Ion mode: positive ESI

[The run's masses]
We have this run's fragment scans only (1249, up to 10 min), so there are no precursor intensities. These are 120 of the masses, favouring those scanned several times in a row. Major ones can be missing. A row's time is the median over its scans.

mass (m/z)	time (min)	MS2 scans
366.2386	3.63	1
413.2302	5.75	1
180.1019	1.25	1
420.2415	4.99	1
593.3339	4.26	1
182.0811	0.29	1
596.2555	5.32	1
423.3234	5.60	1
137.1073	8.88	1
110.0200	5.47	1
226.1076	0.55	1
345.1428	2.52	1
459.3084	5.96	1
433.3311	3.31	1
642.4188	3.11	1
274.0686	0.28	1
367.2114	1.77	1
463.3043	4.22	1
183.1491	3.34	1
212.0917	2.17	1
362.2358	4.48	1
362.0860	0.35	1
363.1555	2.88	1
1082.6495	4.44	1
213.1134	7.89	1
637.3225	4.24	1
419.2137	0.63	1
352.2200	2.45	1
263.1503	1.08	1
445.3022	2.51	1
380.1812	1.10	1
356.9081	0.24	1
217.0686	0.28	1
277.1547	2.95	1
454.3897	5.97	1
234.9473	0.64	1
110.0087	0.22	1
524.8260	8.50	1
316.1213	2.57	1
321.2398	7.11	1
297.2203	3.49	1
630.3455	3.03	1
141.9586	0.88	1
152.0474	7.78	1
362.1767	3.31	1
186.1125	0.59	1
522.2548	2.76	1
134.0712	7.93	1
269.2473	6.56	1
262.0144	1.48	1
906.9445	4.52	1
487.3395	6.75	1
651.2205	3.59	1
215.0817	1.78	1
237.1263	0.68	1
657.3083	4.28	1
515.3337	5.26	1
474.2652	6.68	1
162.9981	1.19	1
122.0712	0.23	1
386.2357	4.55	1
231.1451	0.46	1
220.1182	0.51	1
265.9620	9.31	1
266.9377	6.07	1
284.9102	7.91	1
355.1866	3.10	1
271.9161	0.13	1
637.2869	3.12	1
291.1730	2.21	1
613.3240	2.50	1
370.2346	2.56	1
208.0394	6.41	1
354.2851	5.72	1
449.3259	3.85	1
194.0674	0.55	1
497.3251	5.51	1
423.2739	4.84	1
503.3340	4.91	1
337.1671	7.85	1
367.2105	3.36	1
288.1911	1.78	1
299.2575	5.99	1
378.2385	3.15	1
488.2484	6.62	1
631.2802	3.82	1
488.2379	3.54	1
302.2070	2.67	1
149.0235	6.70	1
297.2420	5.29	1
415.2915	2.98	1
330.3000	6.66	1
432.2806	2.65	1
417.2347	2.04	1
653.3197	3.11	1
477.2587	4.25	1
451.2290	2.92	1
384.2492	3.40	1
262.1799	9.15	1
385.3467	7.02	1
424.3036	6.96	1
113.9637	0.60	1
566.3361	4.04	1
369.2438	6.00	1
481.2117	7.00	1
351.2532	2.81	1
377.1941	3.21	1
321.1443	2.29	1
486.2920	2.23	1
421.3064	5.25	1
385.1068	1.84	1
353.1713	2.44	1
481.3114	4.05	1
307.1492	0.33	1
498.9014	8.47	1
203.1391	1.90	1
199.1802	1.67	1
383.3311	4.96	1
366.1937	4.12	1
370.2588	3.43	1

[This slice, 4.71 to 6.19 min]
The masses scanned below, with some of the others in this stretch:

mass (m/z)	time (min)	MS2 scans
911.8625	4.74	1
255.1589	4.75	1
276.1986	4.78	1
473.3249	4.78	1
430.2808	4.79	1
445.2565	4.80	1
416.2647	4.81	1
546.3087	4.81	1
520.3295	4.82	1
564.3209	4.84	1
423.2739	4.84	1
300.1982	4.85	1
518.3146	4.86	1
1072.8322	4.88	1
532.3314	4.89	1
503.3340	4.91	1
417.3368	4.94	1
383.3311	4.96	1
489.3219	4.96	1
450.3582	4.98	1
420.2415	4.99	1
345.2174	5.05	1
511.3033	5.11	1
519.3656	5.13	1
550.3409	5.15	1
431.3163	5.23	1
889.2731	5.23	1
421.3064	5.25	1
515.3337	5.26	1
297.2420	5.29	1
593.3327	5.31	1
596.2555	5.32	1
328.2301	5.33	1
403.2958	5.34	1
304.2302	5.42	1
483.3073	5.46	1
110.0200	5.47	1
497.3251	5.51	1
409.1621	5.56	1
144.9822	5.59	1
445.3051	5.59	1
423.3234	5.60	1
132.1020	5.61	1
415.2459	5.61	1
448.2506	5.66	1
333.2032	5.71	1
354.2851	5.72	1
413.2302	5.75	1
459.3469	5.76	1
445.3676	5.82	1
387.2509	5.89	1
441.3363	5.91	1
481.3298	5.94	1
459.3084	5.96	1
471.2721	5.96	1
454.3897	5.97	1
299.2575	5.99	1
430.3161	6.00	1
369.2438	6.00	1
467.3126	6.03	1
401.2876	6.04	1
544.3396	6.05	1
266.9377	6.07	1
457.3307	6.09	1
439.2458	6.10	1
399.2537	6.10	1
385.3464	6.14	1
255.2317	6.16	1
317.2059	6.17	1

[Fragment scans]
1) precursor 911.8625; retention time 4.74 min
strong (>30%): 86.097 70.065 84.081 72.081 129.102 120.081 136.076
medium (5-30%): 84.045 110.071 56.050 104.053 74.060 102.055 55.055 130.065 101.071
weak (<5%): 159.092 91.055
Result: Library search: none. No formula scored well. Small ions: 136.076 C8H10NO+, 130.065 C9H8N+, 129.102 C6H13N2O+, 120.081 C8H10N+, 110.071 C5H8N3+, 102.055 C4H8NO2+, 101.071 C4H9N2O+, 86.097 C5H12N+, 84.081 C5H10N+, 84.045 C4H6NO+, 74.060 C3H8NO+, 72.081 C4H10N+, 70.065 C4H8N+, 56.050 C3H6N+, 55.055 C4H7+.

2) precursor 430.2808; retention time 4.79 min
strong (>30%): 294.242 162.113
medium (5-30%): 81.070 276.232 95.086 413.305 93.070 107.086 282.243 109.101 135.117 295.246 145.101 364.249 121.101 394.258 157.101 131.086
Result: Best ion formula, uncertain: C22H40NO7+. Estimated probability 0.78.
Peaks:
  394.258 C22H36NO5+ (loss of 2 H2O)
  364.249 C21H34NO4+
  294.242 C18H32NO2+
  282.243 C17H32NO2+
  276.232 C18H30NO+
  162.113 C7H16NO3+
  157.101 C12H13+
  145.101 C11H13+
  135.117 C10H15+
  131.086 C10H11+
  121.101 C9H13+
  109.101 C8H13+
  107.086 C8H11+
  95.086 C7H11+
  93.070 C7H9+
  81.070 C6H9+

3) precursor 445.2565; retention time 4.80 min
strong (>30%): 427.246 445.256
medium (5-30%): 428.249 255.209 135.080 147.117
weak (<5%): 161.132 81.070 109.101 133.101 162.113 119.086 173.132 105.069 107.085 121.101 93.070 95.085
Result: Ion C24H38NaO6+, likely [M+Na]+ of C24H38O6; structure open. Estimated probability 0.90.
Peaks:
  445.256 C24H38NaO6+ (precursor)
  427.246 C24H36NaO5+ (loss of H2O)
  147.117 C11H15+
  135.080 C9H11O+

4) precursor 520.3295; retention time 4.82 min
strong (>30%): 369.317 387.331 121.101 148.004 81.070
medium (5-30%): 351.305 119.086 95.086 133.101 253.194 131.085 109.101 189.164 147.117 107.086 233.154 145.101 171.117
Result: Best ion formula, uncertain: C29H46NO7+. Another ion of the same compound would help confirm this. Estimated probability 0.65.
Peaks:
  369.317 C26H41O+
  351.305 C26H39+
  253.194 C19H25+
  233.154 C15H21O2+
  189.164 C14H21+
  171.117 C13H15+
  147.117 C11H15+
  145.101 C11H13+
  133.101 C10H13+
  131.085 C10H11+
  121.101 C9H13+
  119.086 C9H11+
  109.101 C8H13+
  107.086 C8H11+
  95.086 C7H11+
  81.070 C6H9+

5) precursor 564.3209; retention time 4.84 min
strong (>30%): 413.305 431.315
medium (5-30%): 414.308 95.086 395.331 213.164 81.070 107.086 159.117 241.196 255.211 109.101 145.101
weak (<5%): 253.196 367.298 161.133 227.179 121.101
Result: Ion C27H50NO9S+, likely [M+NH4]+ of C27H46O9S; structure open.

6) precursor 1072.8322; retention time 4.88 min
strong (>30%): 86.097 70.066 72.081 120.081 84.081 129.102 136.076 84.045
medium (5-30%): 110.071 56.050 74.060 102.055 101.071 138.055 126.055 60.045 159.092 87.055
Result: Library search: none. No formula scored well. Small ions: 159.092 C10H11N2+, 136.076 C8H10NO+, 129.102 C6H13N2O+, 126.055 C6H8NO2+, 120.081 C8H10N+, 110.071 C5H8N3+, 102.055 C4H8NO2+, 101.071 C4H9N2O+, 87.055 C3H7N2O+, 86.097 C5H12N+, 84.081 C5H10N+, 84.045 C4H6NO+, 74.060 C3H8NO+, 72.081 C4H10N+, 70.066 C4H8N+, 60.045 C2H6NO+, 56.050 C3H6N+.

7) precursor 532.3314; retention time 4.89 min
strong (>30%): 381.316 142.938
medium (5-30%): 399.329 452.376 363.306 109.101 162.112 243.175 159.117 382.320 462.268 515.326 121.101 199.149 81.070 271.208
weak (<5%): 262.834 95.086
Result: Ion C27H50NO7S+, likely [M+NH4]+ of C27H46O7S; structure open.

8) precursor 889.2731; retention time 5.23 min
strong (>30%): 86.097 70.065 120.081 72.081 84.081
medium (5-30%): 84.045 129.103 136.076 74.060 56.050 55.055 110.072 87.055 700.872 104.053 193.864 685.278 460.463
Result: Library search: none. No formula scored well. Small ions: 129.103 C6H13N2O+, 120.081 C8H10N+, 87.055 C3H7N2O+, 86.097 C5H12N+, 84.081 C5H10N+, 84.045 C4H6NO+, 74.060 C3H8NO+, 72.081 C4H10N+, 70.065 C4H8N+, 56.050 C3H6N+, 55.055 C4H7+.

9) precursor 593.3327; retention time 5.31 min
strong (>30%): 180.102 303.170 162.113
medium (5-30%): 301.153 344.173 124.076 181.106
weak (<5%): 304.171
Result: Tentatively Urobilinogen, CCC1=C(C)C(Cc2[nH]c(Cc3[nH]c(CC4NC(=O)C(C)=C4CC)c(C)c3CCC(=O)O)c(CCC(=O)O)c2C)NC1=O (C33H44N4O6, [M+H]+). Estimated probability 0.61. Class: Tetrapyrroles and derivatives.
Peaks:
  344.173 C19H24N2O4+•
  303.170 C17H23N2O3+
  301.153 C14H23NO6+•
  180.102 C10H14NO2+
  162.113 C7H16NO3+
  124.076 C7H10NO+
Ranked candidates for C33H44N4O6 [M+H]+:
  Urobilinogen, CCC1=C(C)C(Cc2[nH]c(Cc3[nH]c(CC4NC(=O)C(C)=C4CC)c(C)c3CCC(=O)O)c(CCC(=O)O)c2C)NC1=O, p=61%
  CCC1=C(C)C(Cc2[nH]c(Cc3[nH]c(CC4NC(=O)C(CC)=C4C)c(C)c3CCC(=O)O)c(CCC(=O)O)c2C)NC1=O, p=6%
  other, p=33%

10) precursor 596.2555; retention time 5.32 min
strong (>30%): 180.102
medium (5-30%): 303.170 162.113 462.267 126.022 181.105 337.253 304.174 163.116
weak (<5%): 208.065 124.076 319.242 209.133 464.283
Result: Best ion formula, uncertain: C26H46NO10S2+. Estimated probability 0.53.
Peaks:
  337.253 C24H33O+
  319.242 C24H31+
  208.065 C7H14NO4S+
  180.102 C10H14NO2+
  162.113 C7H16NO3+
  126.022 C2H8NO3S+
  124.076 C7H10NO+

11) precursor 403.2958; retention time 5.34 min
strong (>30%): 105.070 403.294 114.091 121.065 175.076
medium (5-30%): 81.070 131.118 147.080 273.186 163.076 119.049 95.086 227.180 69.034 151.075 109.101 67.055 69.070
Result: Best ion formula, uncertain: C24H39N2O3+. Another ion of the same compound would help confirm this. Estimated probability 0.77.
Peaks:
  403.294 C24H39N2O3+ (precursor)
  273.186 C18H25O2+
  227.180 C17H23+
  175.076 C11H11O2+
  163.076 C10H11O2+
  151.075 C9H11O2+
  147.080 C10H11O+
  131.118 C6H15N2O+
  121.065 C8H9O+
  119.049 C8H7O+
  114.091 C6H12NO+
  109.101 C8H13+
  105.070 C8H9+
  95.086 C7H11+
  81.070 C6H9+
  69.070 C5H9+
  69.034 C4H5O+
  67.055 C5H7+

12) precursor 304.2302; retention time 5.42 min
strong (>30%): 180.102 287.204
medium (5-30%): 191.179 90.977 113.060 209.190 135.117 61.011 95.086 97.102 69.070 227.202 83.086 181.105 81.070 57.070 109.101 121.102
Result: Best ion formula, uncertain: C16H34NO2S+. This scan alone may not settle the call. Estimated probability 0.90.
Peaks:
  287.204 C16H31O2S+ (loss of NH3)
  209.190 C14H25O+
  191.179 C14H23+
  135.117 C10H15+
  121.102 C9H13+
  113.060 C6H9O2+
  109.101 C8H13+
  97.102 C7H13+
  95.086 C7H11+
  83.086 C6H11+
  81.070 C6H9+
  69.070 C5H9+
  61.011 C2H5S+
  57.070 C4H9+

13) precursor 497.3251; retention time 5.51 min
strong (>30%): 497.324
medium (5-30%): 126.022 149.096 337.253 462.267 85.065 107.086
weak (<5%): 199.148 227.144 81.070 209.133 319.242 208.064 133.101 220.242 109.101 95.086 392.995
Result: Best ion formula, uncertain: C29H46NaO5+. Another ion of the same compound would help confirm this. Estimated probability 0.76.
Peaks:
  497.324 C29H46NaO5+ (precursor)
  337.253 C24H33O+
  227.144 C16H19O+
  209.133 C16H17+
  199.148 C15H19+
  149.096 C10H13O+
  133.101 C10H13+
  109.101 C8H13+
  107.086 C8H11+
  95.086 C7H11+
  85.065 C5H9O+
  81.070 C6H9+

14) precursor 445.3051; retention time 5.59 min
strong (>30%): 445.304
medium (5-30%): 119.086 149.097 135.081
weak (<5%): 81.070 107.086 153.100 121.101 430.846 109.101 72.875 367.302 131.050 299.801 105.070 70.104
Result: Best ion formula, uncertain: C24H42N2NaO4+. Another ion of the same compound would help confirm this. Estimated probability 0.88.
Peaks:
  445.304 C24H42N2NaO4+ (precursor)
  153.100 C6H14N2NaO+
  149.097 C10H13O+
  135.081 C9H11O+
  131.050 C9H7O+
  121.101 C9H13+
  119.086 C9H11+
  109.101 C8H13+
  107.086 C8H11+
  105.070 C8H9+
  81.070 C6H9+

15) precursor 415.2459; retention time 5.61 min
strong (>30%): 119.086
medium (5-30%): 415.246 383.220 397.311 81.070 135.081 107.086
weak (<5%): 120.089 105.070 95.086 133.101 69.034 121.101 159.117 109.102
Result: Ion C23H36NaO5+, likely [M+Na]+ of C23H36O5; structure open. This scan alone may not settle the call. Estimated probability 0.73.
Peaks:
  415.246 C23H36NaO5+ (precursor)
  383.220 C22H32NaO4+ (loss of CH4O)
  135.081 C9H11O+
  119.086 C9H11+
  107.086 C8H11+
  81.070 C6H9+

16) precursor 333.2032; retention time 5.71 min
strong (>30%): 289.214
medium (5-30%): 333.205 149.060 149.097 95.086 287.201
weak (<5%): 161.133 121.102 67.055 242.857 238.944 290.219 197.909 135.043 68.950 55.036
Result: Ion C18H30NaO4+, likely [M+Na]+ of C18H30O4; structure open. Estimated probability 0.73.
Peaks:
  333.205 C18H30NaO4+ (precursor)
  289.214 C17H30NaO2+ (loss of CO2)
  161.133 C12H17+
  149.097 C10H13O+
  149.060 C9H9O2+
  121.102 C9H13+
  95.086 C7H11+
  67.055 C5H7+

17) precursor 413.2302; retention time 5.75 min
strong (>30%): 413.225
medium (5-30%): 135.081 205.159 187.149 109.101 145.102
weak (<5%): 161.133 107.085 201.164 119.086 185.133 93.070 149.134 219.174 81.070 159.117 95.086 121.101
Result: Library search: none. No formula scored well. Small ions: 161.133 C12H17+, 159.117 C12H15+, 135.081 C9H11O+, 121.101 C9H13+, 119.086 C9H11+, 109.101 C8H13+, 107.085 C8H11+, 95.086 C7H11+, 93.070 C7H9+, 81.070 C6H9+.

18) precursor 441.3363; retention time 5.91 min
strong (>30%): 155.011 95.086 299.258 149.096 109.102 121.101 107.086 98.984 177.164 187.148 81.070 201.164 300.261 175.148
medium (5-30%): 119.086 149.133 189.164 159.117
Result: The ion is C29H45O3+. This scan alone may not settle the call. Estimated probability 0.98.
Peaks:
  299.258 C18H35O3+
  201.164 C15H21+
  189.164 C14H21+
  187.148 C14H19+
  177.164 C13H21+
  175.148 C13H19+
  159.117 C12H15+
  149.133 C11H17+
  149.096 C10H13O+
  121.101 C9H13+
  119.086 C9H11+
  109.102 C8H13+
  107.086 C8H11+
  95.086 C7H11+
  81.070 C6H9+

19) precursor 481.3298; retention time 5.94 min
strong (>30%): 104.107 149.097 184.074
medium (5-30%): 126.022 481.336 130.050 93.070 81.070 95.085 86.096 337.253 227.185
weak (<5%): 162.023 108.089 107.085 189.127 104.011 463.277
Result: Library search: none. No formula scored well. Small ions: 149.097 C10H13O+, 130.050 C5H8NO3+, 104.107 C5H14NO+, 95.085 C7H11+, 93.070 C7H9+, 86.096 C5H12N+, 81.070 C6H9+.

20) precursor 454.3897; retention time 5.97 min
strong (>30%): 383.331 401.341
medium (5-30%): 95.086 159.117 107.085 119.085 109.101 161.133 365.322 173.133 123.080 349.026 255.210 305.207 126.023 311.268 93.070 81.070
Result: [M+NH4]+ of C27H48O4; probably 5beta-cholestane-3alpha,7alpha,12alpha,26-tetrol, CC(CO)CCCC(C)C1CCC2C3C(O)CC4CC(O)CCC4(C)C3CC(O)C12C or a near isomer. Estimated probability 0.87. Class: Steroids and steroid derivatives.
Peaks:
  401.341 C27H45O2+ (loss of 2 H2O + NH3)
  383.331 C27H43O+
  365.322 C27H41+
  173.133 C13H17+
  161.133 C12H17+
  159.117 C12H15+
  123.080 C8H11O+
  119.085 C9H11+
  109.101 C8H13+
  107.085 C8H11+
  95.086 C7H11+
  93.070 C7H9+
  81.070 C6H9+
Ranked candidates for C27H48O4 [M+NH4]+:
  5beta-cholestane-3alpha,7alpha,12alpha,26-tetrol, CC(CO)CCCC(C)C1CCC2C3C(O)CC4CC(O)CCC4(C)C3CC(O)C12C, p=39%
  5beta-Cholestane-3alpha,7alpha,12alpha,23-tetrol, CC(C)CC(O)CC(C)C1CCC2C3C(O)CC4CC(O)CCC4(C)C3CC(O)C12C, p=5%
  Cholestane-3,7,12,25-tetrol, CC(CCCC(C)(C)O)C1CCC2C3C(O)CC4CC(O)CCC4(C)C3CC(O)C12C, p=4%
  5alpha-Cholestane-3alpha,7alpha,16alpha,26-tetrol, CC(CO)CCCC(C)C1C(O)CC2C3C(O)CC4CC(O)CCC4(C)C3CCC21C, p=4%
  5beta-cholestane-3alpha,7alpha,12alpha,24-tetrol, CC(C)C(O)CCC(C)C1CCC2C3C(O)CC4CC(O)CCC4(C)C3CC(O)C12C, p=3%
  other, p=45%

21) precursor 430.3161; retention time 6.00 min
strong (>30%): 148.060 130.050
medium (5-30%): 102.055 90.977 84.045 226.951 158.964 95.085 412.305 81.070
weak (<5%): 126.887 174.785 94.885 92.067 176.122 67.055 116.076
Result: Tentatively 2-(12-hydroxyoctadecanoylamino)pentanedioic acid, CCCCCCC(O)CCCCCCCCCCC(=O)NC(CCC(=O)O)C(=O)O or a related isomer (C23H43NO6, [M+H]+). Estimated probability 0.52. Class: Carboxylic acids and derivatives.
Peaks:
  412.305 C23H42NO5+ (loss of H2O)
  148.060 C5H10NO4+
  130.050 C5H8NO3+
  102.055 C4H8NO2+
  95.085 C7H11+
  84.045 C4H6NO+
  81.070 C6H9+
Ranked candidates for C23H43NO6 [M+H]+:
  2-(12-hydroxyoctadecanoylamino)pentanedioic acid, CCCCCCC(O)CCCCCCCCCCC(=O)NC(CCC(=O)O)C(=O)O, p=33%
  3-hydroxyoctadecanoyl glutamic acid, CCCCCCCCCCCCCCCC(O)CC(=O)NC(CCC(=O)O)C(=O)O (in silico), p=6%
  other, p=61%

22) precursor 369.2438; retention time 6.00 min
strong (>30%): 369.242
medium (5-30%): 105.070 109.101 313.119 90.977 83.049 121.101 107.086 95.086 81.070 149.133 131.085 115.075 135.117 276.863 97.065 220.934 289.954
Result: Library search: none. No formula scored well. Small ions: 149.133 C11H17+, 135.117 C10H15+, 131.085 C10H11+, 121.101 C9H13+, 115.075 C6H11O2+, 109.101 C8H13+, 107.086 C8H11+, 105.070 C8H9+, 95.086 C7H11+, 83.049 C5H7O+, 81.070 C6H9+.

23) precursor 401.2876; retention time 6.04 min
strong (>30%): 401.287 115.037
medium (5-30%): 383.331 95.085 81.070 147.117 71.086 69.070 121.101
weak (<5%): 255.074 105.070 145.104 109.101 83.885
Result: Ion C20H42NaO6+, likely [M+Na]+ of C20H42O6; structure open. This scan alone may not settle the call. Estimated probability 0.80.
Peaks:
  401.287 C20H42NaO6+ (precursor)
  147.117 C11H15+
  121.101 C9H13+
  115.037 C3H8NaO3+
  109.101 C8H13+
  105.070 C8H9+
  95.085 C7H11+
  81.070 C6H9+
  71.086 C5H11+
  69.070 C5H9+

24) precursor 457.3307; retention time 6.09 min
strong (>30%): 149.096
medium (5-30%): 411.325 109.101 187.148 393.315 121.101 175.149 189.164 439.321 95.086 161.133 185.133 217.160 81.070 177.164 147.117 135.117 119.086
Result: Level 3: related to the [M+H]+ ion of Betulonic acid, C=C(C)C1CCC2(C(=O)O)CCC3(C)C(CCC4C5(C)CCC(=O)C(C)(C)C5CCC43C)C12, with +O -CH2 (+1.9793 Da). 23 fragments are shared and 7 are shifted. That gives C29H44O4 ([M+H]+). The scaffold is a hypothesis.
Peaks:
  439.321 C29H43O3+ (loss of H2O)
  411.325 C28H43O2+ (loss of CH2O2)
  393.315 C28H41O+ (loss of CH2O2 + H2O)
  217.160 C15H21O+
  189.164 C14H21+
  187.148 C14H19+
  185.133 C14H17+
  177.164 C13H21+
  175.149 C13H19+
  161.133 C12H17+
  149.096 C10H13O+
  147.117 C11H15+
  135.117 C10H15+
  121.101 C9H13+
  119.086 C9H11+
  109.101 C8H13+
  95.086 C7H11+
  81.070 C6H9+

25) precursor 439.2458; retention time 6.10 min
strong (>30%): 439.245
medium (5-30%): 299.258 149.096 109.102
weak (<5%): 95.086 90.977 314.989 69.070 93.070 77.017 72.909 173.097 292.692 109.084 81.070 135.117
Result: Best ion formula, uncertain: C25H36NaO5+. Another ion of the same compound would help confirm this.

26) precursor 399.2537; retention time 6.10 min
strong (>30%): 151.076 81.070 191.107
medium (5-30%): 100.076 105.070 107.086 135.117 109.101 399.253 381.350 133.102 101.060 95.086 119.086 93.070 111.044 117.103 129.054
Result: The ion is C25H35O4+. Estimated probability 0.92.
Peaks:
  399.253 C25H35O4+ (precursor)
  191.107 C12H15O2+
  151.076 C9H11O2+
  135.117 C10H15+
  133.102 C10H13+
  129.054 C6H9O3+
  119.086 C9H11+
  111.044 C6H7O2+
  109.101 C8H13+
  107.086 C8H11+
  105.070 C8H9+
  101.060 C5H9O2+
  95.086 C7H11+
  93.070 C7H9+
  81.070 C6H9+

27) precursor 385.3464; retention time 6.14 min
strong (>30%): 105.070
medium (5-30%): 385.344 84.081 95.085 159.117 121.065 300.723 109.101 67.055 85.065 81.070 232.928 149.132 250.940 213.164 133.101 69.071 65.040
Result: Level 4: C27H45O+.
Peaks:
  385.344 C27H45O+ (precursor)
  213.164 C16H21+
  159.117 C12H15+
  149.132 C11H17+
  133.101 C10H13+
  121.065 C8H9O+
  109.101 C8H13+
  105.070 C8H9+
  95.085 C7H11+
  85.065 C5H9O+
  81.070 C6H9+
  69.071 C5H9+
  67.055 C5H7+

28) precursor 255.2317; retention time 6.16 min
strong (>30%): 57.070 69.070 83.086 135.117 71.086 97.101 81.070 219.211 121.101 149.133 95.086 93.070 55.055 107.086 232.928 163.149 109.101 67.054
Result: The ion is C16H31O2+. Estimated probability 1.00.
Peaks:
  219.211 C16H27+ (loss of 2 H2O)
  135.117 C10H15+
  121.101 C9H13+
  109.101 C8H13+
  107.086 C8H11+
  97.101 C7H13+
  95.086 C7H11+
  93.070 C7H9+
  83.086 C6H11+
  81.070 C6H9+
  71.086 C5H11+
  69.070 C5H9+
  67.054 C5H7+
  57.070 C4H9+
  55.055 C4H7+

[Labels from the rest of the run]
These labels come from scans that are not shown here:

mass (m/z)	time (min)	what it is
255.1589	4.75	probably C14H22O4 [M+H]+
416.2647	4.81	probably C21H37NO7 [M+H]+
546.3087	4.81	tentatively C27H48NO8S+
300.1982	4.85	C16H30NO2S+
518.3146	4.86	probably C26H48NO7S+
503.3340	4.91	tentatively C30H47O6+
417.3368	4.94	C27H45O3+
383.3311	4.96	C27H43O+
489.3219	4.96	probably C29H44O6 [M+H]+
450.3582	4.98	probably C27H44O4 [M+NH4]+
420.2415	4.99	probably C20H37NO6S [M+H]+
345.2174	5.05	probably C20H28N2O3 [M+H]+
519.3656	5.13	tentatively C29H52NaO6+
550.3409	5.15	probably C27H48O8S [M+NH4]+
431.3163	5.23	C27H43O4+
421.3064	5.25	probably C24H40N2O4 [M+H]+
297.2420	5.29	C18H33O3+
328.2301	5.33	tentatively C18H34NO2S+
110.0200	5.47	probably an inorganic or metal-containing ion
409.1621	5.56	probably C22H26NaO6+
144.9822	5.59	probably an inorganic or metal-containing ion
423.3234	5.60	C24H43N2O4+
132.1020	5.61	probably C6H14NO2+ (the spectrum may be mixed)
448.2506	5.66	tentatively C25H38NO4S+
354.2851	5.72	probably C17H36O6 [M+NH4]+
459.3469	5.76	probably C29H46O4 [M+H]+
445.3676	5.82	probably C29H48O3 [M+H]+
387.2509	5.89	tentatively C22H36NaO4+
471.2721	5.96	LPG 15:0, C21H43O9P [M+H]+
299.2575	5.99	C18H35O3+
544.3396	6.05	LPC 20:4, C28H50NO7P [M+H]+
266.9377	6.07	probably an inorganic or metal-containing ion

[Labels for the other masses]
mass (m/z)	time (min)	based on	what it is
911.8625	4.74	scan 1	unassigned
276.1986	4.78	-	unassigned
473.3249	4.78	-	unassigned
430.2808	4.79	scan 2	tentatively C22H40NO7+
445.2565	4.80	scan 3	probably C24H38O6 [M+Na]+
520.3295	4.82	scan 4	tentatively C29H46NO7+
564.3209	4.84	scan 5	probably C27H46O9S [M+NH4]+
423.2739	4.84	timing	probably [M+H]+ of the molecule that gives 445.2565 (C24H38O6)
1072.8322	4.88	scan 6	unassigned
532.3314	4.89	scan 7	probably C27H46O7S [M+NH4]+
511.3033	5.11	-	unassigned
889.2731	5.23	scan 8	unassigned
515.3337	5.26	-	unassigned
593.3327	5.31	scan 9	tentatively Urobilinogen, C33H44N4O6 [M+H]+
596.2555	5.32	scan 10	tentatively C26H46NO10S2+
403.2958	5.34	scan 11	tentatively C24H39N2O3+
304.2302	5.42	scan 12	tentatively C16H34NO2S+
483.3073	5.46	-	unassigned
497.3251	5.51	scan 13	tentatively C29H46NaO5+
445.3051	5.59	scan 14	tentatively C24H42N2NaO4+
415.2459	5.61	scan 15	probably C23H36O5 [M+Na]+
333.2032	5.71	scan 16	probably C18H30O4 [M+Na]+
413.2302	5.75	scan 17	unassigned
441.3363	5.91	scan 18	probably C29H45O3+
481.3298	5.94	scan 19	unassigned
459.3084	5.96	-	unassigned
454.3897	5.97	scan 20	likely 5beta-cholestane-3alpha,7alpha,12alpha,26-tetrol or an isomer, C27H48O4 [M+NH4]+
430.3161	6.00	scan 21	tentatively 2-(12-hydroxyoctadecanoylamino)pentanedioic acid or an isomer, C23H43NO6 [M+H]+
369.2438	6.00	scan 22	unassigned
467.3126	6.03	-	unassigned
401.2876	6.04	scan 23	probably C20H42O6 [M+Na]+
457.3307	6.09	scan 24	probably C29H44O4 [M+H]+
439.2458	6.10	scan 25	tentatively C25H36NaO5+
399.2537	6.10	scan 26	C25H35O4+
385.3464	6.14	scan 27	C27H45O+
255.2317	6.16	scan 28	C16H31O2+
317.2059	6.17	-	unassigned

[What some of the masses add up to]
- At 4.80 min, 2 masses probably come from one molecule, C24H38O6: 445.2565 [M+Na]+ and 423.2739 [M+H]+.